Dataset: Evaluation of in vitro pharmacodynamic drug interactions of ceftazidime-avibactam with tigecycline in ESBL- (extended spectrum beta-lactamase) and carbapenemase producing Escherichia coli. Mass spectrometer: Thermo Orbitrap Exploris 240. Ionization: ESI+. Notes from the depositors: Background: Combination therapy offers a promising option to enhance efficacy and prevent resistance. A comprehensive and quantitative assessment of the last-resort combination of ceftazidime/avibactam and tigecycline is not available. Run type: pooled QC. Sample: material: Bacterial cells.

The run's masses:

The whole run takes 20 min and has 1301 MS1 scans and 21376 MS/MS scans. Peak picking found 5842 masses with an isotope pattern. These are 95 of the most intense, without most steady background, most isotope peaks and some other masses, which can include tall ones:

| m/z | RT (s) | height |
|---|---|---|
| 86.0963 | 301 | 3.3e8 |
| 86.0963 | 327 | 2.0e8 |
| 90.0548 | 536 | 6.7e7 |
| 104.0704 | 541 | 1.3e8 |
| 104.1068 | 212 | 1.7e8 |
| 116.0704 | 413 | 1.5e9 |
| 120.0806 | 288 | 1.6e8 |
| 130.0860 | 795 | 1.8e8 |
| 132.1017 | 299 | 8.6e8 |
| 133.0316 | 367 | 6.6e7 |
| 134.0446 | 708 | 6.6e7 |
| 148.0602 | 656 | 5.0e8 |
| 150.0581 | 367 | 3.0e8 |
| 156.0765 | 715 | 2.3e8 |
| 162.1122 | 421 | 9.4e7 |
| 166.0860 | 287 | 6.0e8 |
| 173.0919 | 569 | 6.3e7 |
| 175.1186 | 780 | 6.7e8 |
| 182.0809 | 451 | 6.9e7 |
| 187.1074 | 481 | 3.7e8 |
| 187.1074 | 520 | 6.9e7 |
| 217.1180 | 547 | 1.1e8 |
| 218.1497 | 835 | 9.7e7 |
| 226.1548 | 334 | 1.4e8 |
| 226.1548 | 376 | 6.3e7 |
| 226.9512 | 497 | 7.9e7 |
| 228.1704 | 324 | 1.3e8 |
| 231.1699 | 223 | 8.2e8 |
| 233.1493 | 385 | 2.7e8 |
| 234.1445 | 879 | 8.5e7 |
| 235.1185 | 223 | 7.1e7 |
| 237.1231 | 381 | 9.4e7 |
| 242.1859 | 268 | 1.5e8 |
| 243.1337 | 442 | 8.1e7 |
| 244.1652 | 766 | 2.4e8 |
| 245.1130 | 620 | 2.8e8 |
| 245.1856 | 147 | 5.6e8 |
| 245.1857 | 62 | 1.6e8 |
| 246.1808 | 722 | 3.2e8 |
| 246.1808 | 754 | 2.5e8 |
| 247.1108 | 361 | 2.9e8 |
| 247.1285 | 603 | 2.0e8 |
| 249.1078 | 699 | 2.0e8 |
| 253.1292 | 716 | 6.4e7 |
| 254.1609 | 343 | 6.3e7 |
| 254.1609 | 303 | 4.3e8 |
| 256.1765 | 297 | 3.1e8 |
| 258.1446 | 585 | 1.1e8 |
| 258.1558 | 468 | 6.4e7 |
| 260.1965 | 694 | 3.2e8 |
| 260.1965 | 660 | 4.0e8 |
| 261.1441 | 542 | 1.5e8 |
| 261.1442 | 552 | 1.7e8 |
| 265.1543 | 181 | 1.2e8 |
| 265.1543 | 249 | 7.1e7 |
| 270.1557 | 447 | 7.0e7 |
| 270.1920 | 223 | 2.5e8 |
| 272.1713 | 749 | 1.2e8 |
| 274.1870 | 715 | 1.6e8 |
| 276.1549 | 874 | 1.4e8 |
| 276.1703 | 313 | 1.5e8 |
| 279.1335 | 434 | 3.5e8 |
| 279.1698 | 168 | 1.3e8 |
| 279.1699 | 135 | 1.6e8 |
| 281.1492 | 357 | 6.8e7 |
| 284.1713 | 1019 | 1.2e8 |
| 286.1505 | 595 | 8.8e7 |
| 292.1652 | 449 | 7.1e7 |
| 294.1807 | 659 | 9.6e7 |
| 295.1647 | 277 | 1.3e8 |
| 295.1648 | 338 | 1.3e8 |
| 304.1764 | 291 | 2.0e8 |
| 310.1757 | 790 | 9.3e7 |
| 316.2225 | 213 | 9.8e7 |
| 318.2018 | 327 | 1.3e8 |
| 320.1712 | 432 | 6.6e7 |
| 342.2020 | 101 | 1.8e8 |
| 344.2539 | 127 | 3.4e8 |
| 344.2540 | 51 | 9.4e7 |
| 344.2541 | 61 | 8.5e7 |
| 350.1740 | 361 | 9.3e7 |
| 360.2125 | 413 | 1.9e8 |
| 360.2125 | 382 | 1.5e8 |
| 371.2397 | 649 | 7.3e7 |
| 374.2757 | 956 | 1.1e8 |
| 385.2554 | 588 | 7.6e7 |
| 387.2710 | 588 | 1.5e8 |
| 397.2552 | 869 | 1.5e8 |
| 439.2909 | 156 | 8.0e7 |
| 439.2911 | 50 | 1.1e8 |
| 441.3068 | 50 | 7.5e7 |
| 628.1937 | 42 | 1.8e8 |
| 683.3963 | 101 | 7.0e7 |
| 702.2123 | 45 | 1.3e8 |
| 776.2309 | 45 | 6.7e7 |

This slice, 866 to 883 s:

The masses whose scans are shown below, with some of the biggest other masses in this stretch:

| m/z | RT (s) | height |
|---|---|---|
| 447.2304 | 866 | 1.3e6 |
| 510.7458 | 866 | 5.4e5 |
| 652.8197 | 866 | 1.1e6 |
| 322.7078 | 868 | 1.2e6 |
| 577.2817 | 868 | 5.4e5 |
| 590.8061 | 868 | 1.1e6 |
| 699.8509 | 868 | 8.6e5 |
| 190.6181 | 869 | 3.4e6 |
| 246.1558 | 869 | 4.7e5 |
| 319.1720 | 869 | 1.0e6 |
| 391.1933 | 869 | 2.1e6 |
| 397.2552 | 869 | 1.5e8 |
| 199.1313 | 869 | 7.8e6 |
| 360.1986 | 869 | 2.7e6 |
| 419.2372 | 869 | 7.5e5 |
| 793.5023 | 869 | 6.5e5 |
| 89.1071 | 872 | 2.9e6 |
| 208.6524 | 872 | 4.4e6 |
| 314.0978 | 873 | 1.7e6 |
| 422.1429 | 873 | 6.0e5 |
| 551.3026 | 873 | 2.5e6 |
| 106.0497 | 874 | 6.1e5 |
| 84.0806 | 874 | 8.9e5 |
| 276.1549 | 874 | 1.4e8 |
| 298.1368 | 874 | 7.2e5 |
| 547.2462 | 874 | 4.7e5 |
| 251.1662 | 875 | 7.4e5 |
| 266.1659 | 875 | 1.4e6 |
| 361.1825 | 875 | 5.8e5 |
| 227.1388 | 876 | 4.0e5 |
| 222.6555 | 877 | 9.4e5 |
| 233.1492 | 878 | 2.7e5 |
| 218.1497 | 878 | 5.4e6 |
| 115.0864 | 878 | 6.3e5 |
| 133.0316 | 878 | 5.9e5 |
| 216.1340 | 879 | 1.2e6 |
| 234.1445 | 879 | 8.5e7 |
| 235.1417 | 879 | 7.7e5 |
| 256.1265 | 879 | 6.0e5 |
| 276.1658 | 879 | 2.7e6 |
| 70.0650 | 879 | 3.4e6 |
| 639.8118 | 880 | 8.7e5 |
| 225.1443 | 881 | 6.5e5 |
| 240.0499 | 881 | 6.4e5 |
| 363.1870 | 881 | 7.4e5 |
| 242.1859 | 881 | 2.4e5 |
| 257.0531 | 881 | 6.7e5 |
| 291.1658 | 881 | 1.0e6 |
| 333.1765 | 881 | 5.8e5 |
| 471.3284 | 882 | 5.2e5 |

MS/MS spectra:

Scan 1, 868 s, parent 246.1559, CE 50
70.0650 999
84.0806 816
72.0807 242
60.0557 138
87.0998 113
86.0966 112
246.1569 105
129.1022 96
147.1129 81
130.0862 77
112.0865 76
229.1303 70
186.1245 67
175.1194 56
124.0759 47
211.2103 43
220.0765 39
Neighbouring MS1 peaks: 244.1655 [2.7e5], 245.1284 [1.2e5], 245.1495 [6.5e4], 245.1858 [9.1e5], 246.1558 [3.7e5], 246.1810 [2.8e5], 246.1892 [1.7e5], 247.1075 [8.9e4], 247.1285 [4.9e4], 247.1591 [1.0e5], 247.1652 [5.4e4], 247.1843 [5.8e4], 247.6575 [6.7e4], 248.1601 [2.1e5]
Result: Low-mass fragments fit 147.1129 C6H15N2O2+, 129.1022 C6H13N2O+, 112.0865 C5H10N3+, 86.0966 C5H12N+, 84.0806 C5H10N+, 72.0807 C4H10N+, 70.0650 C4H8N+. The spectrum may be mixed.

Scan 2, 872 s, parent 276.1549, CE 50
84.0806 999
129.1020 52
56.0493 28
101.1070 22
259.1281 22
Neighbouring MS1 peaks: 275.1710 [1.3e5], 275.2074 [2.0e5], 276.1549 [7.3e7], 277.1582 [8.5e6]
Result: Tentatively lysylglutamic acid, NCCCCC(N)C(=O)NC(CCC(=O)O)C(=O)O or a related isomer (C11H21N3O5, [M+H]+). Confidence 0.54. Class: Carboxylic acids and derivatives.
Peaks:
  m/z 84.0806 C5H10N+ loss of C6H12N2O5
  m/z 129.1020 C6H13N2O+ loss of C5H9NO4

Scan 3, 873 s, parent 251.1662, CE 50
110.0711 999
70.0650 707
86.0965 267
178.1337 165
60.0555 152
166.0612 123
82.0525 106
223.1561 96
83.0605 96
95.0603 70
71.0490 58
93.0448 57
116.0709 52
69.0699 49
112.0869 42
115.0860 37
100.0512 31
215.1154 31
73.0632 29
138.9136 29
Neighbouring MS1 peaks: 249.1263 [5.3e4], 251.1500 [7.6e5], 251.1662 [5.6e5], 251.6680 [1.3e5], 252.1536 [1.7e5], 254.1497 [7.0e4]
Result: No annotation. The spectrum may be mixed.

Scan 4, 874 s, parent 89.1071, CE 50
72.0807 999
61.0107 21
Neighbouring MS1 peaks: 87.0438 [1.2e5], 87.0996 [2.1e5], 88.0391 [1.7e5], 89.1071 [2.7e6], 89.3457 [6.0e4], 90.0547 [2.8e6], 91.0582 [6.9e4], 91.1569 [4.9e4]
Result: Tentatively Putrescine, NCCCCN (C4H12N2, [M+H]+). Confidence 0.66. Class: Organonitrogen compounds.
Peaks:
  m/z 72.0807 C4H10N+ loss of NH3
Ranked candidates for C4H12N2 [M+H]+:
  Putrescine, NCCCCN (0.66)
  N-Ethylethylenediamine, CCNCCN (0.11)
  none of these (0.23)

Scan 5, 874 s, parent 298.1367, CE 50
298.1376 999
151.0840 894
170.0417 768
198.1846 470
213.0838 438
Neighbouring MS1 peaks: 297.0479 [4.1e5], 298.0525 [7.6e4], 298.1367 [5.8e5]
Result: Appears at about the same time as scan 2, and together they fit one molecule, C11H21N3O5, as [M+H]+ there and [M+Na]+ here. That would make the ion C11H21N3NaO5+.
Peaks:
  m/z 151.0840 C6H12N2NaO+ loss of C5H9NO4
  m/z 170.0417 C5H9NNaO4+ loss of C6H12N2O
  m/z 213.0838 C7H14N2NaO4+ loss of C4H7NO
  m/z 298.1376 C11H21N3NaO5+ (precursor)

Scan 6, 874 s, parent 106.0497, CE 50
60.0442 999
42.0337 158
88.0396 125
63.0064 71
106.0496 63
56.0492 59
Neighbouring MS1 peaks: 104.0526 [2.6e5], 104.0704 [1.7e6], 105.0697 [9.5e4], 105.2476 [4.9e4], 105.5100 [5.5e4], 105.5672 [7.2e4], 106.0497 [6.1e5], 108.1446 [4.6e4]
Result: [M+H]+ of C3H7NO3, probably SERINE, NC(CO)C(=O)O. Confidence 0.72. Class: Carboxylic acids and derivatives.
Peaks:
  m/z 42.0337 C2H4N+ loss of CH2O2 + H2O
  m/z 60.0442 C2H6NO+ loss of CH2O2
  m/z 88.0396 C3H6NO2+ loss of H2O
  m/z 106.0496 C3H8NO3+ (precursor)
Ranked candidates for C3H7NO3 [M+H]+:
  SERINE, NC(CO)C(=O)O (0.72)
  none of these (0.28)

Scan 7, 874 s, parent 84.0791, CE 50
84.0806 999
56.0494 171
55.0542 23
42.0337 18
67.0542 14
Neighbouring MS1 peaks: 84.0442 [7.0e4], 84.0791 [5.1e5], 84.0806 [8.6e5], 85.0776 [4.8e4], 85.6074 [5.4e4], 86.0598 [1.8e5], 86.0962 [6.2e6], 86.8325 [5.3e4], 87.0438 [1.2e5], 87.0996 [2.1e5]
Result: Likely formula C5H9N ([M+H]+, ion C5H10N+). Confidence 0.87.
Peaks:
  m/z 42.0337 C2H4N+ loss of C3H6
  m/z 55.0542 C4H7+ loss of CH3N
  m/z 56.0494 C3H6N+ loss of C2H4
  m/z 67.0542 C5H7+ loss of NH3
  m/z 84.0806 C5H10N+ (precursor)
Ranked candidates for C5H9N [M+H]+:
  Pentanenitrile, CCCCC#N (0.11)
  2-ethyl-3-methyl-2H-azirine, CCC1N=C1C (0.05)
  2-Methylbutyronitrile, CCC(C)C#N (0.05)
  none of these (0.79)

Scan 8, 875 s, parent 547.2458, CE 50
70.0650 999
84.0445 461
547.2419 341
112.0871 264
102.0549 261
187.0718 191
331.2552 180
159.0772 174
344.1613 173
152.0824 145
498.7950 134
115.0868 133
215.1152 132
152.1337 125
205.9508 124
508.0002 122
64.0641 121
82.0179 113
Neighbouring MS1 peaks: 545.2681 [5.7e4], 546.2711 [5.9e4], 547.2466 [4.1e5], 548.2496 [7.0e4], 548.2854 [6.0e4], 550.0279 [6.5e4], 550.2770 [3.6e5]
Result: Likely formula C20H34N8O10 ([M+H]+, ion C20H35N8O10+). Confidence 0.89.
Peaks:
  m/z 70.0650 C4H8N+
  m/z 84.0445 C4H6NO+
  m/z 102.0549 C4H8NO2+
  m/z 112.0871 C5H10N3+
  m/z 115.0868 C5H11N2O+
  m/z 152.0824 C7H10N3O+
  m/z 159.0772 C6H11N2O3+
  m/z 331.2552 C13H31N8O2+
  m/z 547.2419 C20H35N8O10+ (precursor)

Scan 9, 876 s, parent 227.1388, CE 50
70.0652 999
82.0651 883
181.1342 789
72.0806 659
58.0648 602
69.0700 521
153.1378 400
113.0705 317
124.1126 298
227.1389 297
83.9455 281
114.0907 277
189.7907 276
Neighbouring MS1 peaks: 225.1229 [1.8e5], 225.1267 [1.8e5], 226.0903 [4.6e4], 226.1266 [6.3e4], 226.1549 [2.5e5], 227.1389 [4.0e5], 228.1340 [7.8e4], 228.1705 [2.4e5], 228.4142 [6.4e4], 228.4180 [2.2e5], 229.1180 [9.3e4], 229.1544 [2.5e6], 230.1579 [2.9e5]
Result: Likely formula C11H18N2O3 ([M+H]+, ion C11H19N2O3+). Confidence 0.74. Class: Carboxylic acids and derivatives.
Peaks:
  m/z 58.0648 C3H8N+ loss of C8H11NO3
  m/z 69.0700 C5H9+ loss of C6H10N2O3
  m/z 70.0652 C4H8N+ loss of C7H11NO3
  m/z 72.0806 C4H10N+ loss of C7H9NO3
  m/z 82.0651 C5H8N+ loss of C6H11NO3
  m/z 113.0705 C5H9N2O+ loss of C6H10O2
  m/z 114.0907 C6H12NO+ loss of C5H7NO2
  m/z 124.1126 C8H14N+ loss of C3H5NO3
  m/z 153.1378 C9H17N2+ loss of C2H2O3
  m/z 181.1342 C10H17N2O+ loss of CH2O2
  m/z 227.1389 C11H19N2O3+ (precursor)

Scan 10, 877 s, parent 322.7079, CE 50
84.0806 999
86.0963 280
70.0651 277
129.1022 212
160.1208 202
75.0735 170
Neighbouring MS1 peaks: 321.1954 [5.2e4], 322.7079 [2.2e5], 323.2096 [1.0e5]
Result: Low-mass fragments fit 86.0963 C5H12N+, 84.0806 C5H10N+, 70.0651 C4H8N+.

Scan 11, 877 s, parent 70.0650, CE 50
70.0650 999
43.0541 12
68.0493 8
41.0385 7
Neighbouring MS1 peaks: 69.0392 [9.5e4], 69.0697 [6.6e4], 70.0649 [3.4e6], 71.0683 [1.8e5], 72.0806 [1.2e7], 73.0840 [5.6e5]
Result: The ion is C4H8N+. Possibly formed in the source. Confidence 0.99.
Peaks:
  m/z 41.0385 C3H5+ loss of CH3N
  m/z 43.0541 C3H7+ loss of HCN
  m/z 70.0650 C4H8N+ (precursor)

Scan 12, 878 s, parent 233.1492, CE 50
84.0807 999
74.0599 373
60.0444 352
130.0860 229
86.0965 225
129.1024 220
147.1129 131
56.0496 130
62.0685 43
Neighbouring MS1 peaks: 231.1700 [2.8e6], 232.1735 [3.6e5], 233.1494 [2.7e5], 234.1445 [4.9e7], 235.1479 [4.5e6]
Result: Low-mass fragments fit 147.1129 C6H15N2O2+, 130.0860 C6H12NO2+, 129.1024 C6H13N2O+, 86.0965 C5H12N+, 84.0807 C5H10N+, 74.0599 C3H8NO+, 60.0444 C2H6NO+, 56.0496 C3H6N+.

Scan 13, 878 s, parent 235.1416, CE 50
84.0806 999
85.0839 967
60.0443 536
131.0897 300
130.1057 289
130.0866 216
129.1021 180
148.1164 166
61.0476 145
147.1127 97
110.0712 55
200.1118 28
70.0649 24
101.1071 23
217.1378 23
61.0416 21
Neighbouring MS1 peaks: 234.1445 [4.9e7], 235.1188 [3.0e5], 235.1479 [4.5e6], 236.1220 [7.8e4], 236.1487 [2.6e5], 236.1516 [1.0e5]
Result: Low-mass fragments fit 147.1127 C6H15N2O2+, 130.0866 C6H12NO2+, 129.1021 C6H13N2O+, 84.0806 C5H10N+, 60.0443 C2H6NO+. The spectrum may be mixed.

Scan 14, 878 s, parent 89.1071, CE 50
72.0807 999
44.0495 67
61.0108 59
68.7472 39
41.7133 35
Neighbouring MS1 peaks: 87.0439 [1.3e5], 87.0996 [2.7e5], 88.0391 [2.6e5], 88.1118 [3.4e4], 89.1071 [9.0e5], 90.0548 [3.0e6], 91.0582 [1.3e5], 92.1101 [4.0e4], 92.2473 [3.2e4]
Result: Tentatively Putrescine, NCCCCN (C4H12N2, [M+H]+). Confidence 0.66. Class: Organonitrogen compounds.
Peaks:
  m/z 44.0495 C2H6N+ loss of C2H7N
  m/z 72.0807 C4H10N+ loss of NH3
Ranked candidates for C4H12N2 [M+H]+:
  Putrescine, NCCCCN (0.66)
  N-Ethylethylenediamine, CCNCCN (0.11)
  none of these (0.23)

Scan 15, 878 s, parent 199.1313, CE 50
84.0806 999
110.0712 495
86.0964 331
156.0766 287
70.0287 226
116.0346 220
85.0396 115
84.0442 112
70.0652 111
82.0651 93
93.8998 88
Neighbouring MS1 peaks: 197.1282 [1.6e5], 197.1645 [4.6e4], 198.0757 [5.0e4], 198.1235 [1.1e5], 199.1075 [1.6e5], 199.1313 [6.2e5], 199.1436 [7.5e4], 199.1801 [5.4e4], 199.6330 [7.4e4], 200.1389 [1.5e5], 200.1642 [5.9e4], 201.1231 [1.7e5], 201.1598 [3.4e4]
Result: Likely multiply charged ion. Another ion of the same compound would help confirm this. Confidence 0.90.

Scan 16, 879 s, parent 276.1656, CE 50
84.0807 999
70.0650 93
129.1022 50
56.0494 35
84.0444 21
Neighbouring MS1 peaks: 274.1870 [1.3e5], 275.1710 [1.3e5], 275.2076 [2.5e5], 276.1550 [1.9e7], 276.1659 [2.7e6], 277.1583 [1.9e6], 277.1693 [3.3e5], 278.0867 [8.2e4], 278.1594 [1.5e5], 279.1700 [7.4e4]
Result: Low-mass fragments fit 70.0650 C4H8N+. The spectrum may be mixed.

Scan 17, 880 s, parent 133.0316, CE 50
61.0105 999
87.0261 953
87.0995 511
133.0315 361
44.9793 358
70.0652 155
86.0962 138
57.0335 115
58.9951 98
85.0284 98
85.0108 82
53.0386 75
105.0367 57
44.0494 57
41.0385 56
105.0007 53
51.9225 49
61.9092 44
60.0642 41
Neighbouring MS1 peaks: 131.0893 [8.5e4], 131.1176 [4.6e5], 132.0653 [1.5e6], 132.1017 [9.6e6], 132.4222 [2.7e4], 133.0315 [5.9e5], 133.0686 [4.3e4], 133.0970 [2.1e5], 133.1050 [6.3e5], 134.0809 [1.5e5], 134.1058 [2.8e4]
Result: Losses from the precursor: CH2O2 to 87.0261. Low-mass fragments fit 85.0284 C4H5O2+, 57.0335 C3H5O+, 53.0386 C4H5+, 41.0385 C3H5+. The spectrum may be mixed.

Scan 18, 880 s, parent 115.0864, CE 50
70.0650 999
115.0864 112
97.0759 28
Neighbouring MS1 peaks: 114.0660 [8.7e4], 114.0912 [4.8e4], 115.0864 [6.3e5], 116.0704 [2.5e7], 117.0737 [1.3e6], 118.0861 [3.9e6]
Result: The ion is C5H11N2O+. Confidence 1.00. Class: Carboxylic acids and derivatives.
Peaks:
  m/z 70.0650 C4H8N+ loss of CH3NO
  m/z 115.0864 C5H11N2O+ (precursor)
Ranked candidates:
  3-aminopiperidin-2-one, NC1CCCNC1=O as [M+H]+ (0.27)
  Ornithine, NCCCC(N)C(=O)O as [M+H-H2O]+ (0.27)
  prolinamide, NC(=O)C1CCCN1 as [M+H]+ (0.07)
  none of these (0.39)

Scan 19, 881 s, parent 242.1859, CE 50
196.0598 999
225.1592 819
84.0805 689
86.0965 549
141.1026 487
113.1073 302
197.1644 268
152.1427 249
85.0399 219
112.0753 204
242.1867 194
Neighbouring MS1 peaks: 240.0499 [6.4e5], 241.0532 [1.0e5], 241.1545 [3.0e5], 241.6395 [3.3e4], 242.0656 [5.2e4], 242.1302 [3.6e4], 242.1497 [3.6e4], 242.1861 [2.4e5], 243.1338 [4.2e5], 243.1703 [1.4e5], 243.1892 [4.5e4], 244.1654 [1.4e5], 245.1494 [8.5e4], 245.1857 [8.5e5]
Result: Likely formula C12H23N3O2 ([M+H]+, ion C12H24N3O2+). Confidence 0.73.
Peaks:
  m/z 84.0805 C5H10N+ loss of C7H14N2O2
  m/z 85.0399 C3H5N2O+ loss of C9H19NO
  m/z 86.0965 C5H12N+ loss of C7H12N2O2
  m/z 112.0753 C6H10NO+ loss of C6H14N2O
  m/z 113.1073 C6H13N2+ loss of C6H11NO2
  m/z 141.1026 C7H13N2O+ loss of C5H11NO
  m/z 152.1427 C10H18N+ loss of C2H6N2O2
  m/z 197.1644 C11H21N2O+ loss of CH3NO
  m/z 225.1592 C12H21N2O2+ loss of NH3
  m/z 242.1867 C12H24N3O2+ (precursor)
Ranked candidates for C12H23N3O2 [M+H]+:
  3-(4-aminobutyl)-6-(2-methylpropyl)piperazine-2,5-dione, CC(C)CC1NC(=O)C(CCCCN)NC1=O (0.34)
  3-(4-aminobutyl)-6-[(2S)-butan-2-yl]piperazine-2,5-dione, CCC(C)C1NC(=O)C(CCCCN)NC1=O (in silico) (0.12)
  none of these (0.54)

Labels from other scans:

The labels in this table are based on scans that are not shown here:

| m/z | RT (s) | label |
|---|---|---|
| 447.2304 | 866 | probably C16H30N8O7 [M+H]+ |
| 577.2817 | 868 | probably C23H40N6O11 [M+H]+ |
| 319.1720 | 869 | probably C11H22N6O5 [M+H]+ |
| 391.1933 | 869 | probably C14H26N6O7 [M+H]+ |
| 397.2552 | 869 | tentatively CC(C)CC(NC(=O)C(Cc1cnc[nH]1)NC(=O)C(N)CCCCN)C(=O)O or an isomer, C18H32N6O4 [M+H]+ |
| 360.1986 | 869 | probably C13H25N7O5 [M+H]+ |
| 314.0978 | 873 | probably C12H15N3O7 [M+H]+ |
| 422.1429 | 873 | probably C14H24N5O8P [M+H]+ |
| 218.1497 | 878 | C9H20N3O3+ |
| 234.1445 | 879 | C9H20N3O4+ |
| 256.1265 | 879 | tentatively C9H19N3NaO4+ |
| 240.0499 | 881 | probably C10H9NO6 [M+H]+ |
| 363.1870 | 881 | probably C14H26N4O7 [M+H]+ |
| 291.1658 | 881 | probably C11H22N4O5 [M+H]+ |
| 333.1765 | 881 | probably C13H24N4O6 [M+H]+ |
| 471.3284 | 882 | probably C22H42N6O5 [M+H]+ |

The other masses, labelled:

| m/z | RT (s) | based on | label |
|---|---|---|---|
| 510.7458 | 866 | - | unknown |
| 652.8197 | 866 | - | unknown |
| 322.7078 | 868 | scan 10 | unknown |
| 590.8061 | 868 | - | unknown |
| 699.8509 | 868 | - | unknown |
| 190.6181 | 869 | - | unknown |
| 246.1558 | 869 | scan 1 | unknown |
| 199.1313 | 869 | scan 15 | probably a multiply charged ion |
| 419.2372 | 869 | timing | probably [M+Na]+ of the molecule that gives 397.2552 (C18H32N6O4) |
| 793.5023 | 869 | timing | probably [2M+H]+ of the molecule that gives 397.2552 (C18H32N6O4) |
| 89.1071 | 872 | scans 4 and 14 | tentatively Putrescine, C4H12N2 [M+H]+ |
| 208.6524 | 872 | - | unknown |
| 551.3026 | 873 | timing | probably [2M+H]+ of the molecule that gives 276.1549 (tentatively lysylglutamic acid or an isomer) |
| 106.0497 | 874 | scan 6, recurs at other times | likely SERINE, C3H7NO3 [M+H]+ (perhaps background, or a peak's tail) |
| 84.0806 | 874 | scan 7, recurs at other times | probably C5H9N [M+H]+ (perhaps background, or a peak's tail) |
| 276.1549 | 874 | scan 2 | tentatively lysylglutamic acid or an isomer, C11H21N3O5 [M+H]+ |
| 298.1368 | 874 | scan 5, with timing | probably [M+Na]+ of the molecule that gives 276.1549 (tentatively lysylglutamic acid or an isomer) |
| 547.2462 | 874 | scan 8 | probably C20H34N8O10 [M+H]+ |
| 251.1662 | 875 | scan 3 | unknown |
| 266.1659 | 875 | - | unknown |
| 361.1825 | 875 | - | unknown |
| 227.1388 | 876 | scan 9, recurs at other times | probably C11H18N2O3 [M+H]+ (perhaps background, or a peak's tail) |
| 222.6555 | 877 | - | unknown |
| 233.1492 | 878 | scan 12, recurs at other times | unknown (perhaps background, or a peak's tail) |
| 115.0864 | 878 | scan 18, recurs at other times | C5H11N2O+ (perhaps background, or a peak's tail) |
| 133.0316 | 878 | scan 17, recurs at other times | unknown (perhaps background, or a peak's tail) |
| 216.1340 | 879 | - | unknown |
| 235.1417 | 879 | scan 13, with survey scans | probably an isotope peak of 234.1445 |
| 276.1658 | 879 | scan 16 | unknown |
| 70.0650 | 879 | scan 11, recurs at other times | C4H8N+ (perhaps background, or a peak's tail) |
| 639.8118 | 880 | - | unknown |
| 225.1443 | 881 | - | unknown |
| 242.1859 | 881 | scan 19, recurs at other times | probably C12H23N3O2 [M+H]+ (perhaps background, or a peak's tail) |
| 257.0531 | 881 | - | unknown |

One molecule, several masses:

- At 869 s, 3 masses probably come from one molecule, tentatively CC(C)CC(NC(=O)C(Cc1cnc[nH]1)NC(=O)C(N)CCCCN)C(=O)O or an isomer (C18H32N6O4): 397.2552 [M+H]+, 419.2372 [M+Na]+ and 793.5023 [2M+H]+.
- At 874 s, 3 masses probably come from one molecule, tentatively lysylglutamic acid or an isomer (C11H21N3O5): 276.1549 [M+H]+, 298.1368 [M+Na]+ and 551.3026 [2M+H]+.